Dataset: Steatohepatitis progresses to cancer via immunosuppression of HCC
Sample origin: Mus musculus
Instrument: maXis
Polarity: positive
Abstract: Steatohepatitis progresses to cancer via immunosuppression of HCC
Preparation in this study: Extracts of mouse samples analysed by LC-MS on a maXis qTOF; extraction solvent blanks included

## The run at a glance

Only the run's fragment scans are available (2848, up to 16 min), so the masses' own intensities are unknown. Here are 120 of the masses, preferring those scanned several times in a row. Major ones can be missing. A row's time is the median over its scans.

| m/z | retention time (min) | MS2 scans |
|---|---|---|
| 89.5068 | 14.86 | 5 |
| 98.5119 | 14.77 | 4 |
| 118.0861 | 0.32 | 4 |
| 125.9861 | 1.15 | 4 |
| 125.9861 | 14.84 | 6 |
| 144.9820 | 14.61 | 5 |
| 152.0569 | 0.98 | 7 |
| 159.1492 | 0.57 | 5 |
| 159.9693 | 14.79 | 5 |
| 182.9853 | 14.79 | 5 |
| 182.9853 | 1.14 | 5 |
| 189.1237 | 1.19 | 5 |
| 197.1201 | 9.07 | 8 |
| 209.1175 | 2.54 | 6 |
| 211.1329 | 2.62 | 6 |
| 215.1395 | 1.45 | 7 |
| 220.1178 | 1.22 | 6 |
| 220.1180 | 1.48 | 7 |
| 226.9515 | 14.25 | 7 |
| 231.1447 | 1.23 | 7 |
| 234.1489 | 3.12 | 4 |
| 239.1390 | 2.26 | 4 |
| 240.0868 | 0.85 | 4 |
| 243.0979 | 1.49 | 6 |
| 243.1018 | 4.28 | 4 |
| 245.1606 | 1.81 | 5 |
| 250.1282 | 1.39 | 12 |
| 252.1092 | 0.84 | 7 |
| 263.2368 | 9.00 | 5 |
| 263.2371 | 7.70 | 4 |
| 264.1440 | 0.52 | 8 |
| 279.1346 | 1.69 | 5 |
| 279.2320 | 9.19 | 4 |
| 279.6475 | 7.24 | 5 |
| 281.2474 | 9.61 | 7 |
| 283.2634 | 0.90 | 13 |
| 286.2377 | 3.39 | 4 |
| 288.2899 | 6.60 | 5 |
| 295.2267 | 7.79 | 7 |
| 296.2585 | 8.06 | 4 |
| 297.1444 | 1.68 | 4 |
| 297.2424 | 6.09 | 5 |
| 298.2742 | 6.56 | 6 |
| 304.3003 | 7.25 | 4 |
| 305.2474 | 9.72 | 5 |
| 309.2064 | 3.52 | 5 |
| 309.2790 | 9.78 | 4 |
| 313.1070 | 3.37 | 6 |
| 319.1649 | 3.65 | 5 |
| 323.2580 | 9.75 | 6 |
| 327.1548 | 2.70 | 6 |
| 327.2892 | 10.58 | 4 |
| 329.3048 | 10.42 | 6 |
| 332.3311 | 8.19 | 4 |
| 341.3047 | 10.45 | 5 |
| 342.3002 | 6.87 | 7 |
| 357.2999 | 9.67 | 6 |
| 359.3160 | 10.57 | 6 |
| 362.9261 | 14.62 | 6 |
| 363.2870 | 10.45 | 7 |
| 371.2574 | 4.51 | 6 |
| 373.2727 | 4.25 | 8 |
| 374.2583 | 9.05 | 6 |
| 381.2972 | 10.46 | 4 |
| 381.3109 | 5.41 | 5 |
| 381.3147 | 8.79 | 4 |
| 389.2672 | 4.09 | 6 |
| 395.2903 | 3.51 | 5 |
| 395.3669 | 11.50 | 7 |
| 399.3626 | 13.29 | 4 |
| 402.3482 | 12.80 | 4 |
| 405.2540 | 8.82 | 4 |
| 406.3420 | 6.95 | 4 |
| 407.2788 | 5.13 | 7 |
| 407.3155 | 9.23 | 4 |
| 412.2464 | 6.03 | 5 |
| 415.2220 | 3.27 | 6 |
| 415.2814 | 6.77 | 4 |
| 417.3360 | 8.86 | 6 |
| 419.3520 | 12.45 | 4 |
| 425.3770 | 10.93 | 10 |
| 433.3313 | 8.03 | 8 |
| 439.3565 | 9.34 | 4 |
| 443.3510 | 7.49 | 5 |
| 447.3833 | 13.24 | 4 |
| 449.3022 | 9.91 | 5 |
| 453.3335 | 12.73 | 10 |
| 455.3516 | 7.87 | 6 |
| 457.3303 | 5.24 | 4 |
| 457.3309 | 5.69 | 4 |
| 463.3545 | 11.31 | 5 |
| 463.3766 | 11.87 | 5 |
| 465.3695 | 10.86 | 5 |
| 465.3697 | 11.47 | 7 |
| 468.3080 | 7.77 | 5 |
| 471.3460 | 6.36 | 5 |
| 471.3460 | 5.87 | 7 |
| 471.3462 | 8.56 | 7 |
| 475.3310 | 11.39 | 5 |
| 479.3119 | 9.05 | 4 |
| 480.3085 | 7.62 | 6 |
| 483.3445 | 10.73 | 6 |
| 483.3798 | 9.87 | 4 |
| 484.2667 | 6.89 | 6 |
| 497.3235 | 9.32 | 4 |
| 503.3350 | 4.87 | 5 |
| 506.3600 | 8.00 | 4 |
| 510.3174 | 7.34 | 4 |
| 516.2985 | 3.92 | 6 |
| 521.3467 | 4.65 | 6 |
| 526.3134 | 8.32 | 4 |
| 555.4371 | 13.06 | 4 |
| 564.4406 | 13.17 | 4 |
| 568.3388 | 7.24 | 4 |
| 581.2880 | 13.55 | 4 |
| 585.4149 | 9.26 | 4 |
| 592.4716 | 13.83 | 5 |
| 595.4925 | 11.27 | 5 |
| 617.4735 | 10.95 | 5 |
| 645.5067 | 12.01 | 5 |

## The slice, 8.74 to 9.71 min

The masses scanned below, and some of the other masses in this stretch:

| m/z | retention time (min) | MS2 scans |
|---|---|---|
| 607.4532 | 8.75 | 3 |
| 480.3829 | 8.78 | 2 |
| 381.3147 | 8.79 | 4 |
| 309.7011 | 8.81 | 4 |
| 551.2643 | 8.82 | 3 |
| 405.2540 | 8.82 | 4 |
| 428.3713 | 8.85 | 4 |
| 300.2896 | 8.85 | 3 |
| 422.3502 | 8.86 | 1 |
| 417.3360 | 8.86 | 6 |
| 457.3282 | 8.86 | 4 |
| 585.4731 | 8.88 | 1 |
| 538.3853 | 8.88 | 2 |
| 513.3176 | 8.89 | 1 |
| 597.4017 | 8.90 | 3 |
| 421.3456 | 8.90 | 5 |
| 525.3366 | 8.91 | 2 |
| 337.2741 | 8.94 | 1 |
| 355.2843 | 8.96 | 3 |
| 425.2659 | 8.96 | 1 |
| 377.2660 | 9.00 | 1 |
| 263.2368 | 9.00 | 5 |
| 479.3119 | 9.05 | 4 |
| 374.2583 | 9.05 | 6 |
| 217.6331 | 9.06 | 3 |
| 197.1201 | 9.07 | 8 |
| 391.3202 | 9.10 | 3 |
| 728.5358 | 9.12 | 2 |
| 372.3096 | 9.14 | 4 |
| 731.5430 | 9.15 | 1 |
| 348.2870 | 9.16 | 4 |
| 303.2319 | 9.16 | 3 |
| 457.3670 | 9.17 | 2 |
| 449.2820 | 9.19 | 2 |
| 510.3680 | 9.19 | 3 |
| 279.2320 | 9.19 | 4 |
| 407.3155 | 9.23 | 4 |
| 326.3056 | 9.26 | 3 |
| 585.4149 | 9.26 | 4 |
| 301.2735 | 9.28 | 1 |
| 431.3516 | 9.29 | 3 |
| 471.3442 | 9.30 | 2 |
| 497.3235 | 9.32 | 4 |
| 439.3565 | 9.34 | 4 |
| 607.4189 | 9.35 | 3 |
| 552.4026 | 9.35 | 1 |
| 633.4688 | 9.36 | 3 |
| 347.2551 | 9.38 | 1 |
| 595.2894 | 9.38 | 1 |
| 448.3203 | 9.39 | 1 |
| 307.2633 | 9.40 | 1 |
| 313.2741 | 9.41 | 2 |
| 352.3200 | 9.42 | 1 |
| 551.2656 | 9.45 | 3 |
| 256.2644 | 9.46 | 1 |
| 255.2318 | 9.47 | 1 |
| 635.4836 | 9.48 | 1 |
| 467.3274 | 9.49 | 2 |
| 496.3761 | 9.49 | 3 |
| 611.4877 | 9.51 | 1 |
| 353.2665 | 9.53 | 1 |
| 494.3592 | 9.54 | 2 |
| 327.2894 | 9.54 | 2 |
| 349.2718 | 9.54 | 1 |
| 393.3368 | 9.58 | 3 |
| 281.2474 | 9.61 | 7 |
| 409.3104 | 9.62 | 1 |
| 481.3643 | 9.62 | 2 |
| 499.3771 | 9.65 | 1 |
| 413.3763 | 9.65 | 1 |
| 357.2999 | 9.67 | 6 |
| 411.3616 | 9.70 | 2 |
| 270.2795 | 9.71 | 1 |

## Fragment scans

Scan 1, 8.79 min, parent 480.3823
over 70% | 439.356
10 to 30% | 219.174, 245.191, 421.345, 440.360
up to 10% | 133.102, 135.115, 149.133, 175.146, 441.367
Tentative composition C32H50NO2+. Another ion of the same compound would help confirm this. Estimated probability 0.52.

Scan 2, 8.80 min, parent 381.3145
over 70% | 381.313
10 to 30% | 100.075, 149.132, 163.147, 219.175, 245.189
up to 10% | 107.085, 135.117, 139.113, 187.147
Fragments: 245.189 C17H25O+, 219.175 C15H23O+, 187.147 C14H19+, 163.147 C12H19+, 149.132 C11H17+, 107.085 C8H11+. Tentative composition C27H41O+.

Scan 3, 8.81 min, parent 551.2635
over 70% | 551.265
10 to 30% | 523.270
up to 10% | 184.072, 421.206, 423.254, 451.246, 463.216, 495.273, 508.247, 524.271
Precursor loses CO to 523.270.

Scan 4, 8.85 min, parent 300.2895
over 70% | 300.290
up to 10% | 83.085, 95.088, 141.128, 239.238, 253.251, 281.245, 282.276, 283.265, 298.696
Assigned product ions: 253.251 C17H33O+, 83.085 C6H11+. Ion formula C18H38NO2+; adduct and structure open.

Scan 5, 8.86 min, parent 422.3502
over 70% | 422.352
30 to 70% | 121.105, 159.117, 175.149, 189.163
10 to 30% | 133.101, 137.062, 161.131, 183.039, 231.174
Tentative composition C30H45O+. What was isolated is the M+1 isotope of that ion.

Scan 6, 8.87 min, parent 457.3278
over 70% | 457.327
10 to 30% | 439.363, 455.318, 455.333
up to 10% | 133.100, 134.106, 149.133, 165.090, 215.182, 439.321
Tentative composition C27H46NaO4+. Another ion of the same compound would help confirm this.

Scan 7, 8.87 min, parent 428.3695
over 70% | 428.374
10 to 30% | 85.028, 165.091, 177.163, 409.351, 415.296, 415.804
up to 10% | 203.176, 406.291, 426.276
By mass alone: 85.028 C4H5O2+.

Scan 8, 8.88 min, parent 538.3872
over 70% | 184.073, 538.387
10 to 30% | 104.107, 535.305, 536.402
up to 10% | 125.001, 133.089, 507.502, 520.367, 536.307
Assigned ions: 184.073 C5H15NO4P+, 104.107 C5H14NO+. Level 3: LPC 19:0 | C27H56NO7P | [M+H]+.

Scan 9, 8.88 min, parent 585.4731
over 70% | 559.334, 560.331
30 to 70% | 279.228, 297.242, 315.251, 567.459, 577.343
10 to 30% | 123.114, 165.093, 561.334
Tentative composition C34H65O7+. A better scan would help confirm this. Some main peaks are unassigned, so the spectrum may be mixed.

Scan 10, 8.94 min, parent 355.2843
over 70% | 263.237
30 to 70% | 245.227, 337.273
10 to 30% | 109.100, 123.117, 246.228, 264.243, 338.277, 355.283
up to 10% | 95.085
Fragments: 337.273 C21H37O3+, 263.237 C18H31O+. Lipid MG 18:2 (C21H38O4, [M+H]+), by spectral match.

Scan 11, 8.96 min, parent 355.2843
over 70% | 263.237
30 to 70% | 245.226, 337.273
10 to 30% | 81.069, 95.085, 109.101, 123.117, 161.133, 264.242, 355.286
Assigned ions: 337.273 C21H37O3+, 263.237 C18H31O+, 245.226 C18H29+, 109.101 C8H13+, 95.085 C7H11+, 81.069 C6H9+. [M+H]+ of MG 18:2, C21H38O4; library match, given at the level the spectrum supports. Compound class: monoacylglycerol.

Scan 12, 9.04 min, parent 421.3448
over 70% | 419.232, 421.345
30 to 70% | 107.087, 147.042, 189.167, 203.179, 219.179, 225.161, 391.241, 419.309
Tentative composition C30H45O+. A better scan would help confirm this. Some main peaks are unassigned, so the spectrum may be mixed.

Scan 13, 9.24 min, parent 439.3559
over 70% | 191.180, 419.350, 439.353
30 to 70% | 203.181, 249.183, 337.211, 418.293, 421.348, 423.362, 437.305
Precursor loses HF to 419.350.

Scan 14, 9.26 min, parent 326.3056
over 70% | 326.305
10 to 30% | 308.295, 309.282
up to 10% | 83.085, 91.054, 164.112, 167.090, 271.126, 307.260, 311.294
Ion formula C20H40NO2+; adduct and structure open.

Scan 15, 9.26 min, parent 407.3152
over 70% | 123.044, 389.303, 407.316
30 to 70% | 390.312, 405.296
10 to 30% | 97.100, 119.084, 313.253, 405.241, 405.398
Assigned ions: 389.303 C25H41O3+, 313.253 C22H33O+, 123.044 C7H7O2+. Likely formula C25H42O4 ([M+H]+, ion C25H43O4+). Estimated probability 0.71.

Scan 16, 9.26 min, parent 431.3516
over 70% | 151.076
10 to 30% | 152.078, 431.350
Likely formula C28H46O3 ([M+H]+, ion C28H47O3+). A better scan would help confirm this. Estimated probability 0.79.
Structure candidates for C28H46O3 [M+H]+, most likely first: Cc1c(O)cc2c(c1C)OC(C)(C(=O)CCC(C)CCCC(C)CCCC(C)C)CC2 (in silico) (0.07) | Cc1c(O)cc2c(c1C)OC(C)(CCCC(C)CCCC(C)CCCC(C)C)CC2=O (0.04) | none of these (0.89)

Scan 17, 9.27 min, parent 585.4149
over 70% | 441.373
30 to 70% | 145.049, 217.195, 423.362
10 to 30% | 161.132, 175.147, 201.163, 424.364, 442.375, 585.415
Peaks explained: 441.373 C30H49O2+, 423.362 C30H47O+, 217.195 C16H25+, 145.049 C6H9O4+. Tentative composition C36H57O6+. Estimated probability 0.86.

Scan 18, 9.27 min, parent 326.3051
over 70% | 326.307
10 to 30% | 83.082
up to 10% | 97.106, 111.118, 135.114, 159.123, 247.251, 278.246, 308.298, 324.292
Not annotated.

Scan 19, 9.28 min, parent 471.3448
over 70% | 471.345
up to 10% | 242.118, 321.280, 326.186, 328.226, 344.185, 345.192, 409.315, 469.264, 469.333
Unassigned.

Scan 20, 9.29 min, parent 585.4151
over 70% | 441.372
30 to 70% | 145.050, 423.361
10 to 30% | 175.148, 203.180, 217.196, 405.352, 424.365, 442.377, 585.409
Assigned product ions: 441.372 C30H49O2+, 423.361 C30H47O+, 145.050 C6H9O4+. Tentative composition C36H57O6+. Estimated probability 0.86.

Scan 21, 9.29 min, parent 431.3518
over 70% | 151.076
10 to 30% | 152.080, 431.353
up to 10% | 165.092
Likely formula C28H46O3 ([M+H]+, ion C28H47O3+). Estimated probability 0.85. Class: Prenol lipids.
Structure candidates for C28H46O3 [M+H]+, most likely first: Cc1c(O)cc2c(c1C)OC(C)(CCCC(C)CCCC(C)CCCC(C)C=O)CC2 (in silico) (0.08) | Cc1c(O)cc2c(c1C)OC(C)(CCCC(C)CCCC(C)CCCC(C)C)CC2=O (0.04) | Cc1c(O)cc2c(c1C)OC(C)(CCCC(C)CCCC(C)CCC1OC1(C)C)CC2 (in silico) (0.03) | none of these (0.85)

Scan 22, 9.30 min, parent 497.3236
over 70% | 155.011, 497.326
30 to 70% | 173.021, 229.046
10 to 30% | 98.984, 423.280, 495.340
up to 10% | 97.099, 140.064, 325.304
Peaks explained: 229.046 C6H14O7P+, 173.021 C3H10O6P+, 155.011 C3H8O5P+. Likely the lipid LPG O-18:1 (C24H49O8P, [M+H]+). Estimated probability 0.83.

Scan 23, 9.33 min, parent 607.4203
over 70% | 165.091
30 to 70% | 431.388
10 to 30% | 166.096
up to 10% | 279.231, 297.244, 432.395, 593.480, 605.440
Fragments: 431.388 C29H51O2+, 297.244 C18H33O3+, 279.231 C18H31O2+, 165.091 C10H13O2+. Likely formula C35H58O8 ([M+H]+, ion C35H59O8+). Estimated probability 0.85. Class: Prenol lipids.

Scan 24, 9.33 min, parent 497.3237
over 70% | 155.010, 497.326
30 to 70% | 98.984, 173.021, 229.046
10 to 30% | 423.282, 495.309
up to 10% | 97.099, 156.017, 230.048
Assigned product ions: 229.046 C6H14O7P+, 173.021 C3H10O6P+, 155.010 C3H8O5P+, 98.984 H4O4P+. Likely the lipid LPG O-18:1 (C24H49O8P, [M+H]+). Estimated probability 0.87.

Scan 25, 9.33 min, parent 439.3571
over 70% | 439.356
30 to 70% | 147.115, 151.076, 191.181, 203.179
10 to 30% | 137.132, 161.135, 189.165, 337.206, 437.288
Assigned ions: 203.179 C15H23+, 189.165 C14H21+, 151.076 C9H11O2+. Ion formula C30H47O2+; adduct and structure open.

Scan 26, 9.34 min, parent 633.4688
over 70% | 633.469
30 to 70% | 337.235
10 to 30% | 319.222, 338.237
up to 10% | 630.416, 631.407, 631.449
Tentative composition C36H66NaO7+. A better scan would help confirm this. Estimated probability 0.88.

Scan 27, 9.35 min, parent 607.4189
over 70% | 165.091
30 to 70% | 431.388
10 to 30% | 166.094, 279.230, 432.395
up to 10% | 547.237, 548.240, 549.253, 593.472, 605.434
Tentative composition C35H59O8+. A better scan would help confirm this. Estimated probability 0.81.

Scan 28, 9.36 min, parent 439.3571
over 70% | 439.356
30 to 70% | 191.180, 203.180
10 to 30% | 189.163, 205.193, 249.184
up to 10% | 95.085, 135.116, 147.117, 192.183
Fragment formulas: 249.184 C16H25O2+, 203.180 C15H23+, 189.163 C14H21+, 147.117 C11H15+, 135.116 C10H15+, 95.085 C7H11+. Ion formula C30H47O2+; adduct and structure open. Estimated probability 1.00.

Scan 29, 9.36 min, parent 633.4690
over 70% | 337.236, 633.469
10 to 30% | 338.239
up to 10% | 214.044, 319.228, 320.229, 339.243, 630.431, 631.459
Tentative composition C36H66NaO7+. A better scan would help confirm this. Estimated probability 0.88.

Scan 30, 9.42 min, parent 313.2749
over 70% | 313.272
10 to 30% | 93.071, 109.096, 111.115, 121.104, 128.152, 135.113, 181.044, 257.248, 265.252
Tentative composition C19H37O3+. A better scan would help confirm this.

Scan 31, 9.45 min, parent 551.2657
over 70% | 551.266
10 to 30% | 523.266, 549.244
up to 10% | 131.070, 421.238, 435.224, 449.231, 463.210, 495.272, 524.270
Not annotated.

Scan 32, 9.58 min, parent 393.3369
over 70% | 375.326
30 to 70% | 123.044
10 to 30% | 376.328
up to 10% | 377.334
Assigned ions: 375.326 C25H43O2+, 123.044 C7H7O2+. Likely formula C25H44O3 ([M+H]+, ion C25H45O3+). Estimated probability 0.93.

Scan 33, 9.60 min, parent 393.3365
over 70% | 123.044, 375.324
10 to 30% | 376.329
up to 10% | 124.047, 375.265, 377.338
Fragment formulas: 375.324 C25H43O2+, 123.044 C7H7O2+. Likely formula C25H44O3 ([M+H]+, ion C25H45O3+). Estimated probability 0.92.

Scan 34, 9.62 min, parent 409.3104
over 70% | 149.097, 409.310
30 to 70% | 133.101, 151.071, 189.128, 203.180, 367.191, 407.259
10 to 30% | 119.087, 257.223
Fragments: 149.097 C10H13O+, 133.101 C10H13+. Tentative composition C28H41O2+.

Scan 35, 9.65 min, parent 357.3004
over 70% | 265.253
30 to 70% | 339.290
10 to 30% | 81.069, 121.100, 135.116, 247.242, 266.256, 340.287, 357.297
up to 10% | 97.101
Peaks explained: 339.290 C21H39O3+, 265.253 C18H33O+, 247.242 C18H31+. [M+H]+ of C21H40O4. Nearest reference: MG 18:1; the fit is partial.

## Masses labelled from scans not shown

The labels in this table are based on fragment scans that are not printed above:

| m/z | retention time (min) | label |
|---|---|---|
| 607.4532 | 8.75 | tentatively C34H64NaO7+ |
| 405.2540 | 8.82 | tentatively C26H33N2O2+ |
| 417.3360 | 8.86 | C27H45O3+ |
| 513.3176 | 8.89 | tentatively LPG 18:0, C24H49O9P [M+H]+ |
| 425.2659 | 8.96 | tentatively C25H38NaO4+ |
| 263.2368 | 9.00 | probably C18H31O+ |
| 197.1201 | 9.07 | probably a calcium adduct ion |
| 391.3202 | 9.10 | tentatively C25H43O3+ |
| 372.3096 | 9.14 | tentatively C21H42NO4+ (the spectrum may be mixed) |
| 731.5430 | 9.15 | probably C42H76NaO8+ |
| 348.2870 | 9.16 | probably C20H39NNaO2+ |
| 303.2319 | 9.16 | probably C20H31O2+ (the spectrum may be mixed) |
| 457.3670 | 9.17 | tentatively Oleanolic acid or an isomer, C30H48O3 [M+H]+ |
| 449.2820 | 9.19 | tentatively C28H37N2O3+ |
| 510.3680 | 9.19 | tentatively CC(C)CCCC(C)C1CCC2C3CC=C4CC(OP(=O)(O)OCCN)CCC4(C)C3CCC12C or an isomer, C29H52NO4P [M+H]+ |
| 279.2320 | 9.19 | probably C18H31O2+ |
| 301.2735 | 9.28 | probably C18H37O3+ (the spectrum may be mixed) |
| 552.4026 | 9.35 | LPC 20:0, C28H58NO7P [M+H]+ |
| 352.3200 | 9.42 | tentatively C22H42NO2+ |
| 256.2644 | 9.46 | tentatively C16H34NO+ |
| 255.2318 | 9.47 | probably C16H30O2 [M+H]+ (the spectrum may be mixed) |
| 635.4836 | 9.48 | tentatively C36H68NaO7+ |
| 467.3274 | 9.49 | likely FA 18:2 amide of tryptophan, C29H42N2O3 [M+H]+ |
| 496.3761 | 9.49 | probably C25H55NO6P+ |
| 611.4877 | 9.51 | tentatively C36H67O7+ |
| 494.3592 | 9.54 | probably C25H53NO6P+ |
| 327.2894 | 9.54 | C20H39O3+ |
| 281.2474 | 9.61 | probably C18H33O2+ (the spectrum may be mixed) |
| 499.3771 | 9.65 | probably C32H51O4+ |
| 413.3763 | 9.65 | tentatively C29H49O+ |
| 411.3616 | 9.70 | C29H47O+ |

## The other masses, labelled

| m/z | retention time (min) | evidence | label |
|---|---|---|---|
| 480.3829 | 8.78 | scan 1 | tentatively C32H50NO2+ |
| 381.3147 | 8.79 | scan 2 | tentatively C27H41O+ |
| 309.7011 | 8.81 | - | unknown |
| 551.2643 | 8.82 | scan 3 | unknown |
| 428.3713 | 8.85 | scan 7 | unknown |
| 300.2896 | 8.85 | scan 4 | probably C18H38NO2+ |
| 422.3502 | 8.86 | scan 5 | perhaps an isotope peak of C30H45O+ |
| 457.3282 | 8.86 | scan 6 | tentatively C27H46NaO4+ |
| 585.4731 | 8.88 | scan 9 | tentatively C34H65O7+ (the spectrum may be mixed) |
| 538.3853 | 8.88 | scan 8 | LPC 19:0, C27H56NO7P [M+H]+ |
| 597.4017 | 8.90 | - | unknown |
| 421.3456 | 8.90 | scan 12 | tentatively C30H45O+ (the spectrum may be mixed) |
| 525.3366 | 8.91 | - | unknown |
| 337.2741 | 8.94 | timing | probably [M+H-H2O]+ of the molecule that gives 355.2843 (putatively MG 18:2) |
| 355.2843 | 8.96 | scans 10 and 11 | putatively MG 18:2, C21H38O4 [M+H]+ |
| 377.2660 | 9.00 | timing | probably [M+Na]+ of the molecule that gives 355.2843 (putatively MG 18:2) |
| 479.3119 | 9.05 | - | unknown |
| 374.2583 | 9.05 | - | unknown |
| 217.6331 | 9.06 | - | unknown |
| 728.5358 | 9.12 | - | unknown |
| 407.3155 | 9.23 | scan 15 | probably C25H42O4 [M+H]+ |
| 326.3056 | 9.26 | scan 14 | probably C20H40NO2+ |
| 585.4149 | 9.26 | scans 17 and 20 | tentatively C36H57O6+ |
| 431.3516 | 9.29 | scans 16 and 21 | probably C28H46O3 [M+H]+ |
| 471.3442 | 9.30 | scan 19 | unknown |
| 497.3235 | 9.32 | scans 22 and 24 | likely LPG O-18:1, C24H49O8P [M+H]+ |
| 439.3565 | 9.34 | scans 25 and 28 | probably C30H47O2+ |
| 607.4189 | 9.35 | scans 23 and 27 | probably C35H58O8 [M+H]+ |
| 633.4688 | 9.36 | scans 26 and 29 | tentatively C36H66NaO7+ |
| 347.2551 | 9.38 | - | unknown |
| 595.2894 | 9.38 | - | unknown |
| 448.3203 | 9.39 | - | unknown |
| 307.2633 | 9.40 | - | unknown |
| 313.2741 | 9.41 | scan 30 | tentatively C19H37O3+ |
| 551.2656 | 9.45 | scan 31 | unknown |
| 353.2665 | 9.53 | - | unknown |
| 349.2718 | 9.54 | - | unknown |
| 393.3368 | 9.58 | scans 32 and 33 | probably C25H44O3 [M+H]+ |
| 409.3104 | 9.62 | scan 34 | tentatively C28H41O2+ |
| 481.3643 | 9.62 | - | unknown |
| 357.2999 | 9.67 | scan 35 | tentatively MG 18:1 or an isomer, C21H40O4 [M+H]+ |
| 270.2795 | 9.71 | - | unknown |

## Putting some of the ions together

- At 8.96 min, 3 masses probably come from one molecule, putatively MG 18:2 (C21H38O4): 355.2843 [M+H]+, 377.2660 [M+Na]+ and 337.2741 [M+H-H2O]+.